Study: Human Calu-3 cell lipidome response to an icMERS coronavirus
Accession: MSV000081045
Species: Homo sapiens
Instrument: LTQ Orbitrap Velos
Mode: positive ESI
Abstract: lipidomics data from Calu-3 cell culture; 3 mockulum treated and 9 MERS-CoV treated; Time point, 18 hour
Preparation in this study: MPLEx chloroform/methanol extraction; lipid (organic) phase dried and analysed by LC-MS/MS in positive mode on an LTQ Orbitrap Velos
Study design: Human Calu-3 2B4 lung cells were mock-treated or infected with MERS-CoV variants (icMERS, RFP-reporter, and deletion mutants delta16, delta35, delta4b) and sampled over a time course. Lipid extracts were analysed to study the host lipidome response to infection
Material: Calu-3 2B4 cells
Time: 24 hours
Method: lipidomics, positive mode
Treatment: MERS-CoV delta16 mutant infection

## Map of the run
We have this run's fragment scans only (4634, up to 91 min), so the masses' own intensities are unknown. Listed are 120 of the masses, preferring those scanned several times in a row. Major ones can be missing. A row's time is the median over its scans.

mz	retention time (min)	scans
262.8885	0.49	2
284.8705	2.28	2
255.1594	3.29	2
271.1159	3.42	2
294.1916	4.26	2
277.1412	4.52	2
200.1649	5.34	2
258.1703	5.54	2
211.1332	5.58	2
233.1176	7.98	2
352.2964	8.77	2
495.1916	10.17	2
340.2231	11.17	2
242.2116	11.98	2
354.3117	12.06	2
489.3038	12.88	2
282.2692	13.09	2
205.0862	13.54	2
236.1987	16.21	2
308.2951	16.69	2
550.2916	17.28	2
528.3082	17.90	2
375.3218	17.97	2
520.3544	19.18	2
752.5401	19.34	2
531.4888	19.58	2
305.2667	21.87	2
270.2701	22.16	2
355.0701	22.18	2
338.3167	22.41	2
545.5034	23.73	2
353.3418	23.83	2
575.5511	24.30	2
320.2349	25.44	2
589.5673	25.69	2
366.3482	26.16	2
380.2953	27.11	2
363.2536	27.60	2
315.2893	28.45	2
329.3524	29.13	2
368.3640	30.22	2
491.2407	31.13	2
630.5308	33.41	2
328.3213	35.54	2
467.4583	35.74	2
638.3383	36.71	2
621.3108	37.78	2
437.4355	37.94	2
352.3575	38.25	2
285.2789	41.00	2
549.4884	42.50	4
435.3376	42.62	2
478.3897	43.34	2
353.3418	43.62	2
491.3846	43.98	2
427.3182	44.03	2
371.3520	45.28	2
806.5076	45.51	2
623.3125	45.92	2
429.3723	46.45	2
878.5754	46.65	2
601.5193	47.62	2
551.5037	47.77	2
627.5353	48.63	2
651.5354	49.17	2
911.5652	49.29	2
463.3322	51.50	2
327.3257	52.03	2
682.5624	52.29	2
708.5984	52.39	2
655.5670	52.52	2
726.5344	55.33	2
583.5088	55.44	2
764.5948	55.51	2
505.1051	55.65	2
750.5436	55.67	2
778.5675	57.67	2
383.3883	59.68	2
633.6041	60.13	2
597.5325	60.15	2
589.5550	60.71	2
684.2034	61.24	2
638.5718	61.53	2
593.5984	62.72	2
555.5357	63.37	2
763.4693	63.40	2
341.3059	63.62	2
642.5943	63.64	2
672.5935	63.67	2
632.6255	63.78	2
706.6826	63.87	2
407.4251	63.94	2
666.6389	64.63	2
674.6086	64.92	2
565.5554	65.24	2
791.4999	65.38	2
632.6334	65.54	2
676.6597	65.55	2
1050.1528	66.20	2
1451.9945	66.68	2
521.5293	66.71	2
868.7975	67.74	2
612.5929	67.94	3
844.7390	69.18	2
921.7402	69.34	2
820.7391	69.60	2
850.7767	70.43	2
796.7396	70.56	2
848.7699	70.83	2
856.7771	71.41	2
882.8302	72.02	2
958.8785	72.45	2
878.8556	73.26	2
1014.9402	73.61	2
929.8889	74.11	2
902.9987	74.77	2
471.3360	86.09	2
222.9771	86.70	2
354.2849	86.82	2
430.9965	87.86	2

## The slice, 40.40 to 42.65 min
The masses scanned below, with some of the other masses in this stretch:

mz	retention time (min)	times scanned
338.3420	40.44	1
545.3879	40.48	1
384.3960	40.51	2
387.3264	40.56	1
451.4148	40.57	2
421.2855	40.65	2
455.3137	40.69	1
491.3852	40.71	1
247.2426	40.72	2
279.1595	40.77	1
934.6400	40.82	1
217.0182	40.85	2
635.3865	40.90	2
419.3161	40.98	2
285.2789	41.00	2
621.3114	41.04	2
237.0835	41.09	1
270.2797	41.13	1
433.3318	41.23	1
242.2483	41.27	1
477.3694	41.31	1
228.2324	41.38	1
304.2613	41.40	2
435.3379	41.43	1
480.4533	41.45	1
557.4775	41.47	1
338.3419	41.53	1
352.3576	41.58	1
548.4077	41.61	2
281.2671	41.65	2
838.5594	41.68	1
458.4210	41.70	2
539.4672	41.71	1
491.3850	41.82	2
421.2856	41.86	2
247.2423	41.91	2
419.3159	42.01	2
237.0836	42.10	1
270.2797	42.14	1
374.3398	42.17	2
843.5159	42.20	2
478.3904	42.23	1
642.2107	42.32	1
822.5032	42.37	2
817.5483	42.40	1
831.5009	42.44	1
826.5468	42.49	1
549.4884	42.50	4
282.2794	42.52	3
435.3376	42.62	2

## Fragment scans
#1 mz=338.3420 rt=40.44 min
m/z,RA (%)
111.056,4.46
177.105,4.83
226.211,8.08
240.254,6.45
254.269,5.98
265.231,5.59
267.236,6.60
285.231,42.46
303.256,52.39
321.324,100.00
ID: Ion formula C22H44NO+; adduct and structure open. This scan alone may not settle the call. Much of the strong signal is not assigned to this ion.

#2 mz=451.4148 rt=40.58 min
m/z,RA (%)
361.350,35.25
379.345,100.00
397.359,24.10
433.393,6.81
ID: Ion formula C29H55O3+; adduct and structure open. This scan alone may not settle the call. Much of the strong signal is not assigned to this ion.

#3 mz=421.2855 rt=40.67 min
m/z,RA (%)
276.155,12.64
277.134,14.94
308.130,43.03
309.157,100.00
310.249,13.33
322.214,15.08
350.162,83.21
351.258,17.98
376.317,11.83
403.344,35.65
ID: Ion formula C27H37N2O2+; adduct and structure open. This scan alone may not settle the call.

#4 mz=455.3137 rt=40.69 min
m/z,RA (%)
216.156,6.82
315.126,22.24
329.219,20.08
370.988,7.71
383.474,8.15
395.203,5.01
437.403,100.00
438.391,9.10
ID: Ion formula probably C27H44NaO4+. This scan alone may not settle the call.

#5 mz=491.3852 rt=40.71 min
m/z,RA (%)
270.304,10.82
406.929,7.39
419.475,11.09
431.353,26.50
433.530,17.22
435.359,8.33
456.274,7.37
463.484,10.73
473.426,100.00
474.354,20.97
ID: Ion formula probably C29H51N2O4+. This scan alone may not settle the call.

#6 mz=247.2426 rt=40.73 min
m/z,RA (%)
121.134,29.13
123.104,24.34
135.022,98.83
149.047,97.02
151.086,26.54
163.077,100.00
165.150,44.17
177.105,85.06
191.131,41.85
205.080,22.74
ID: Ion formula C18H31+; adduct and structure open. This scan alone may not settle the call. Much of the strong signal is not assigned to this ion.

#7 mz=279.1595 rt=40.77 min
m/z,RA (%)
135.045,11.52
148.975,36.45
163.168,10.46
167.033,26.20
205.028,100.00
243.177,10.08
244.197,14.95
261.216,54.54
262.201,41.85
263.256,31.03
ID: Ion formula C16H23O4+; adduct and structure open. This scan alone may not settle the call. Much of the strong signal is not assigned to this ion.

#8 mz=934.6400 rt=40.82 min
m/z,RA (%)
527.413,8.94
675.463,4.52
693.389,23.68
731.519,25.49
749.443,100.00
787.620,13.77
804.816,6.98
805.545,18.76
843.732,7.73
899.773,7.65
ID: Ion formula probably C56H88NO10+. This scan alone may not settle the call.

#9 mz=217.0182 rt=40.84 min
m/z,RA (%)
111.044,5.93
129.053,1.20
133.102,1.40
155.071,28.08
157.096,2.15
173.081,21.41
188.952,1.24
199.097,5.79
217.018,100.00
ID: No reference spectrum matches. No formula scored well. By mass alone: 111.044 C6H7O2+.

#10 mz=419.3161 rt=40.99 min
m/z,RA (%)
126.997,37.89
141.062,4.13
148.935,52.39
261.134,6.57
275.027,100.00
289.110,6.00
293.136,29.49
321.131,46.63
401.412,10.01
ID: Ion formula C26H43O4+; adduct and structure open. This scan alone may not settle the call. Much of the strong signal is not assigned to this ion.

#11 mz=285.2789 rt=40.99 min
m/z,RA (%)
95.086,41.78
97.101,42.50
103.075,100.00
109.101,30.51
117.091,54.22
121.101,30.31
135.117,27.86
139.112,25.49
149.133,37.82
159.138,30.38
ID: C18H37O2+; most likely C18H36O2 as [M+H]+. No structure assigned. Confidence 0.98. Class: Fatty Acyls.
Assigned peaks: m/z 95.086 C7H11+ | m/z 97.101 C7H13+ | m/z 103.075 C5H11O2+ | m/z 109.101 C8H13+ | m/z 117.091 C6H13O2+ | m/z 121.101 C9H13+ | m/z 135.117 C10H15+ | m/z 139.112 C9H15O+ | m/z 149.133 C11H17+ | m/z 159.138 C9H19O2+
Possible structures for C18H36O2 [M+H]+ (probability): Methyl heptadecanoate, CCCCCCCCCCCCCCCCC(=O)OC (0.07) | stearic acid, CCCCCCCCCCCCCCCCCC(=O)O (0.03) | something else (0.90)

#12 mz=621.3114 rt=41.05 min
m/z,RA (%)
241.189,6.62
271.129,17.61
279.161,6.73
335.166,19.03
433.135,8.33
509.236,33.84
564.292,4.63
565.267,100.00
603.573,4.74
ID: Ion formula C33H51O7P2+; adduct and structure open. This scan alone may not settle the call.

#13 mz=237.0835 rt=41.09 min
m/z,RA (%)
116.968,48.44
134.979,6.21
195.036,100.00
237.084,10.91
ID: Reads as inorganic or metal-containing ion. Confidence 0.93.

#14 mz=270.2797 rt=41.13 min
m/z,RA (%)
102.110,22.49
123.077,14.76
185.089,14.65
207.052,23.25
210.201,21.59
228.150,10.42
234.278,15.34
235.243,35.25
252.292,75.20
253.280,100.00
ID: Ion formula probably C17H36NO+. This scan alone may not settle the call. Much of the strong signal is not assigned to this ion.

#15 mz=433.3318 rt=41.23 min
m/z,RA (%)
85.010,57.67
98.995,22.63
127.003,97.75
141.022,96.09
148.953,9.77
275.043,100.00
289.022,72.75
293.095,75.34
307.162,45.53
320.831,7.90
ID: Ion formula probably C27H45O4+. This scan alone may not settle the call. Much of the strong signal is not assigned to this ion.

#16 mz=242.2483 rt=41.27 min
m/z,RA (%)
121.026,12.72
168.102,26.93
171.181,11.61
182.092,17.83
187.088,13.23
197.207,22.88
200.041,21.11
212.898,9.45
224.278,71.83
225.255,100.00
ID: Ion formula probably C15H32NO+. This scan alone may not settle the call. Much of the strong signal is not assigned to this ion.

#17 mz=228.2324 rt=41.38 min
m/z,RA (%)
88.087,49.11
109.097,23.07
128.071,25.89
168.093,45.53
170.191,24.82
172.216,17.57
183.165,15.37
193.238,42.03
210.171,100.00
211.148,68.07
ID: Ion formula probably C14H30NO+. This scan alone may not settle the call.

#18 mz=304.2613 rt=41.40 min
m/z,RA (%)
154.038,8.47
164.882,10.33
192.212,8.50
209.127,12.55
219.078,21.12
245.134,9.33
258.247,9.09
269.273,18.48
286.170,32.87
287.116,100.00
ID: Ion formula C18H35NNaO+; adduct and structure open. Another ion of the same compound would help confirm this.

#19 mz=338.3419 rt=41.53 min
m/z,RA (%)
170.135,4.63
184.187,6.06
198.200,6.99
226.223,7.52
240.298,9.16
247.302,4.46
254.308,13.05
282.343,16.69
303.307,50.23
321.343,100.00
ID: Ion formula C22H44NO+; adduct and structure open. This scan alone may not settle the call.

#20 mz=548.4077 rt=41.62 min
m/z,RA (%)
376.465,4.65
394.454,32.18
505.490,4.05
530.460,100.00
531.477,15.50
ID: Ion formula probably C29H59NO6P+. This scan alone may not settle the call. Much of the strong signal is not assigned to this ion.

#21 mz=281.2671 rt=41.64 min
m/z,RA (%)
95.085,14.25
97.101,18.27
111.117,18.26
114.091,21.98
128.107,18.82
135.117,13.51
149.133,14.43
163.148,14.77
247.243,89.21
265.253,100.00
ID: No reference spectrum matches. No formula scored well.

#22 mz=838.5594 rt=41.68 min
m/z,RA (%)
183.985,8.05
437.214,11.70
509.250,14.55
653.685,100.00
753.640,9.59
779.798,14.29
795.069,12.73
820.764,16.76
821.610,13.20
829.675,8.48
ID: Ion formula probably C46H81NO10P+. Much of the strong signal is not assigned to this ion.

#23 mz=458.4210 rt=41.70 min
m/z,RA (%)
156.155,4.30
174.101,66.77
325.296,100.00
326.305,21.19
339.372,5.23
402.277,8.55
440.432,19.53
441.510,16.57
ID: Ion formula C27H56NO4+; adduct and structure open. This scan alone may not settle the call.

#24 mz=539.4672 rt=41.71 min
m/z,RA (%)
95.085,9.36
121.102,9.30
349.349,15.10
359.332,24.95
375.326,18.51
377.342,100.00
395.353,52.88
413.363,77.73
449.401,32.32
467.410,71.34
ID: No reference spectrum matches. Ranked ion formulas (unconfirmed): C33H63O5+, score 0.78. Top candidate: [M+H]+ of C33H62O5. Under C33H63O5+: fragments: 467.410 C29H55O4+, 449.401 C29H53O3+, 413.363 C25H49O4+, 395.353 C25H47O3+, 377.342 C25H45O2+, 121.102 C9H13+, 95.085 C7H11+.

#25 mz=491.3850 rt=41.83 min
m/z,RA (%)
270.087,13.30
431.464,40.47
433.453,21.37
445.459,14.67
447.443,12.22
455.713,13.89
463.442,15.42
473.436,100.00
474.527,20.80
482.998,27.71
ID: Ion formula probably C29H51N2O4+. This scan alone may not settle the call. Much of the strong signal is not assigned to this ion.

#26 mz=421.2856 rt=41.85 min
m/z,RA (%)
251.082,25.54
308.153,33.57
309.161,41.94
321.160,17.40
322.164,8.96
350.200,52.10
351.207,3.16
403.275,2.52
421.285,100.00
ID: C27H37N2O2+; most likely C27H36N2O2 as [M+H]+. No structure assigned. Confidence 1.00.
Assigned peaks: m/z 251.082 C15H11N2O2+ | m/z 308.153 C19H20N2O2+• | m/z 309.161 C19H21N2O2+ | m/z 321.160 C20H21N2O2+ | m/z 350.200 C22H26N2O2+• | m/z 351.207 C22H27N2O2+ | m/z 403.275 C27H35N2O+ | m/z 421.285 precursor
Possible structures for C27H36N2O2 [M+H]+ (probability): CCCCCCCCNc1ccc(NCCCCC)c2c1C(=O)c1ccccc1C2=O (in silico) (0.14) | 1-(2-ethylhexylamino)-4-(pentylamino)anthracene-9,10-dione, CCCCCNc1ccc(NCC(CC)CCCC)c2c1C(=O)c1ccccc1C2=O (0.06) | CCCCC(CC)CNc1ccc(NCCC(C)C)c2c1C(=O)c1ccccc1C2=O (0.04) | something else (0.76)

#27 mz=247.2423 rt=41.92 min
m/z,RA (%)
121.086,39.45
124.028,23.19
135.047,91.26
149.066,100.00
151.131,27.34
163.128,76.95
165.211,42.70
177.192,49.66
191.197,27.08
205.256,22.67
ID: Ion formula C18H31+; adduct and structure open. This scan alone may not settle the call. Much of the strong signal is not assigned to this ion.

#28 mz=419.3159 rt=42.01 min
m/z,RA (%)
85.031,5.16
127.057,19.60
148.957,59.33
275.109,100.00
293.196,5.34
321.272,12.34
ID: Ion formula C26H43O4+; adduct and structure open. This scan alone may not settle the call. Much of the strong signal is not assigned to this ion.

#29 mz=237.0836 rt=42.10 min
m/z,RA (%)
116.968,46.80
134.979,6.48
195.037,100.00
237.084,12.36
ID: Reads as inorganic or metal-containing ion. Confidence 0.93.

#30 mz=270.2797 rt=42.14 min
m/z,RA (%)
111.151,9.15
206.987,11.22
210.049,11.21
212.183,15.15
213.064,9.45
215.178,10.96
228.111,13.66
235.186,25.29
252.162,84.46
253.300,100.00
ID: Ion formula probably C17H36NO+. This scan alone may not settle the call.

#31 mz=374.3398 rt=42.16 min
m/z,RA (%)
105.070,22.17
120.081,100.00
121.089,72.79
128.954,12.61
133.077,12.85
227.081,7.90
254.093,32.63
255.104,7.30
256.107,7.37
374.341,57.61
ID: Ion formula C23H45NNaO+; adduct and structure open. Another ion of the same compound would help confirm this.

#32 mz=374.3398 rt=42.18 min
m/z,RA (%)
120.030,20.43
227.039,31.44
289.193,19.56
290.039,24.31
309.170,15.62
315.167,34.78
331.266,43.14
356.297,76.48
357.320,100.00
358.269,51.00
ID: Ion formula C23H45NNaO+; adduct and structure open. Another ion of the same compound would help confirm this.

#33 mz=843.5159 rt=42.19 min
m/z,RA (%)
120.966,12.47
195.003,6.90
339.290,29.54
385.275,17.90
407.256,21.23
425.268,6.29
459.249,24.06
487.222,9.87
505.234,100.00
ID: Ion formula probably C46H77NaO10P+.
Assigned peaks: m/z 195.003 C3H9NaO6P+ | m/z 339.290 C21H39O3+ | m/z 385.275 C25H37O3+ | m/z 459.249 C21H41NaO7P+ | m/z 487.222 C25H37NaO6P+

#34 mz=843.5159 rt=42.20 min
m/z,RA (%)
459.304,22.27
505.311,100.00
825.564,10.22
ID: Ion formula probably C46H77NaO10P+.
Assigned peaks: m/z 505.311 C29H46O5P+

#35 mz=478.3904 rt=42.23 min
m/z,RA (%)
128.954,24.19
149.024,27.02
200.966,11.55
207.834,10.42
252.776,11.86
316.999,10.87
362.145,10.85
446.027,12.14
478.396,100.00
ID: Ion formula probably C29H52NO4+. This scan alone may not settle the call.

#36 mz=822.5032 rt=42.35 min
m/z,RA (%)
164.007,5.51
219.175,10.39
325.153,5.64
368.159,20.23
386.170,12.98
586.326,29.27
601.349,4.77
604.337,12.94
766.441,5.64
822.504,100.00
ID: C48H69N3NaO7+; most likely C48H69N3O7 as [M+Na]+. No structure assigned. Confidence 0.89.
Assigned peaks: m/z 164.007 C4H3N3NaO3+ | m/z 219.175 C15H23O+ | m/z 325.153 C17H22N2NaO3+ | m/z 368.159 C18H23N3NaO4+ | m/z 386.170 C18H25N3NaO5+ | m/z 766.441 C44H61N3NaO7+ | m/z 822.504 precursor
Possible structures for C48H69N3O7 [M+Na]+ (probability): CC(C)(C)c1cc(Cn2c(=O)n(Cc3cc(C(C)(C)C)c(O)c(C(C)(C)C)c3)c(=O)n(Cc3cc(C(C)(C)C)c(O)c(C(C)(C)CO)c3)c2=O)cc(C(C)(C)C)c1O (in silico) (0.07) | CC(C)(C)c1cc(Cn2c(=O)n(Cc3cc(C(C)(C)C)c(O)c(C(C)(C)C)c3)c(=O)n(C(O)c3cc(C(C)(C)C)c(O)c(C(C)(C)C)c3)c2=O)cc(C(C)(C)C)c1O (in silico) (0.04) | CC(C)(C)c1cc(Cn2c(=O)n(Cc3cc(C(C)(C)C)c(O)c(C(C)(C)C)c3)c(=O)n(Cc3cc(C(C)(C)C)c(O)c(C(C)(C)C)c3O)c2=O)cc(C(C)(C)C)c1O (in silico) (0.04) | something else (0.85)

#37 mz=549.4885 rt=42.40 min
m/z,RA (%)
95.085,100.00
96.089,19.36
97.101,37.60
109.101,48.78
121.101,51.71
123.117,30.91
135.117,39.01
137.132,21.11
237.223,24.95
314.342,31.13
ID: C35H65O4+; most likely C35H66O5 as [M+H-H2O]+. No structure assigned. Confidence 0.87.
Assigned peaks: m/z 95.085 C7H11+ | m/z 97.101 C7H13+ | m/z 109.101 C8H13+ | m/z 121.101 C9H13+ | m/z 123.117 C9H15+ | m/z 135.117 C10H15+ | m/z 137.132 C10H17+ | m/z 237.223 C16H29O+

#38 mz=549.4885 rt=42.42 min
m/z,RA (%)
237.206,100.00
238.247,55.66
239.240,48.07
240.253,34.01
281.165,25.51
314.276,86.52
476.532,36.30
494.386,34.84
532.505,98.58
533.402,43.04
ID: Ion formula C35H65O4+; adduct and structure open. This scan alone may not settle the call. Much of the strong signal is not assigned to this ion.

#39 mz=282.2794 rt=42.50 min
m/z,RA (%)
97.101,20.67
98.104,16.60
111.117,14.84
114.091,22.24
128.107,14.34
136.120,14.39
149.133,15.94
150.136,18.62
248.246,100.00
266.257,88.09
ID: Ion formula C18H36NO+; adduct and structure open. Much of the strong signal is not assigned to this ion.

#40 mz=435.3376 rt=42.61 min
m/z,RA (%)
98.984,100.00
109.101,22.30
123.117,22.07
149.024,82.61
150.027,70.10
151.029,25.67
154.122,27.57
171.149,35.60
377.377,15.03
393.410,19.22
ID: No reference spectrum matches. No formula scored well. By mass alone: 171.149 C9H19N2O+, 123.117 C9H15+, 109.101 C8H13+.

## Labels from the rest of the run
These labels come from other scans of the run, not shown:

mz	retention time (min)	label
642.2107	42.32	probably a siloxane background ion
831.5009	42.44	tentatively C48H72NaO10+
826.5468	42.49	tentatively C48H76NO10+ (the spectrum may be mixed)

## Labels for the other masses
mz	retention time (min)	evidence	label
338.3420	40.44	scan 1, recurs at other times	probably C22H44NO+ (the spectrum may be mixed) (perhaps background, or a peak's tail)
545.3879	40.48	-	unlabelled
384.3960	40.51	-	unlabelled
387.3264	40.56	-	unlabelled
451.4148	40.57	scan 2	probably C29H55O3+ (the spectrum may be mixed)
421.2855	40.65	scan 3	probably C27H37N2O2+
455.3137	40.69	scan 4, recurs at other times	tentatively C27H44NaO4+ (perhaps background, or a peak's tail)
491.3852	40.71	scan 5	tentatively C29H51N2O4+
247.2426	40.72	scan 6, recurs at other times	probably C18H31+ (the spectrum may be mixed) (perhaps background, or a peak's tail)
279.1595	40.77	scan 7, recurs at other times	probably C16H23O4+ (the spectrum may be mixed) (perhaps background, or a peak's tail)
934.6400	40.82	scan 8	tentatively C56H88NO10+
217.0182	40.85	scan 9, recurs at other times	unlabelled (perhaps background, or a peak's tail)
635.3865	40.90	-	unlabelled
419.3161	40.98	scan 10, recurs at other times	probably C26H43O4+ (the spectrum may be mixed) (perhaps background, or a peak's tail)
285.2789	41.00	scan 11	probably C18H36O2 [M+H]+
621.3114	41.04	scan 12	probably C33H51O7P2+
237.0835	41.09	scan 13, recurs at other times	probably an inorganic or metal-containing ion (perhaps background, or a peak's tail)
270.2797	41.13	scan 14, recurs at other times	tentatively C17H36NO+ (the spectrum may be mixed) (perhaps background, or a peak's tail)
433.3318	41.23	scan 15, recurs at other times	tentatively C27H45O4+ (the spectrum may be mixed) (perhaps background, or a peak's tail)
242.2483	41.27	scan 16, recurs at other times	tentatively C15H32NO+ (the spectrum may be mixed) (perhaps background, or a peak's tail)
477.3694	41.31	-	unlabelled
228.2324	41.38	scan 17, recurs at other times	tentatively C14H30NO+ (perhaps background, or a peak's tail)
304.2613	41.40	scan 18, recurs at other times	probably C18H35NNaO+ (perhaps background, or a peak's tail)
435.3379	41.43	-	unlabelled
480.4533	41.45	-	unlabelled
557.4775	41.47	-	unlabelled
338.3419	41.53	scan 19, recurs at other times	probably C22H44NO+ (perhaps background, or a peak's tail)
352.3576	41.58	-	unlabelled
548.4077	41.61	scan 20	tentatively C29H59NO6P+ (the spectrum may be mixed)
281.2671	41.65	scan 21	unlabelled
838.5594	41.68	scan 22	tentatively C46H81NO10P+ (the spectrum may be mixed)
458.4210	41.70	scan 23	probably C27H56NO4+
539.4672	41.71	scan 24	unlabelled
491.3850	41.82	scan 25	tentatively C29H51N2O4+ (the spectrum may be mixed)
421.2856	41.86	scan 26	probably C27H36N2O2 [M+H]+
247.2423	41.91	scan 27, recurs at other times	probably C18H31+ (the spectrum may be mixed) (perhaps background, or a peak's tail)
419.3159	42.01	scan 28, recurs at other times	probably C26H43O4+ (the spectrum may be mixed) (perhaps background, or a peak's tail)
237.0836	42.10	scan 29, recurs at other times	probably an inorganic or metal-containing ion (perhaps background, or a peak's tail)
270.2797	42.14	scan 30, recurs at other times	tentatively C17H36NO+ (perhaps background, or a peak's tail)
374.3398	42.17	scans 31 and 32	probably C23H45NNaO+
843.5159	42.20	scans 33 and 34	tentatively C46H77NaO10P+
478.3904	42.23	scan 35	tentatively C29H52NO4+
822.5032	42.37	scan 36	probably C48H69N3O7 [M+Na]+
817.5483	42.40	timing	probably [M+NH4]+ of the molecule that gives 822.5032 (C48H69N3O7)
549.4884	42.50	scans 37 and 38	probably C35H66O5 [M+H-H2O]+
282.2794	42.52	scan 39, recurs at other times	probably C18H36NO+ (the spectrum may be mixed) (perhaps background, or a peak's tail)
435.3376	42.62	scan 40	unlabelled

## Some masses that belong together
- At 42.37 min, 2 masses probably come from one molecule, C48H69N3O7: 822.5032 [M+Na]+ and 817.5483 [M+NH4]+.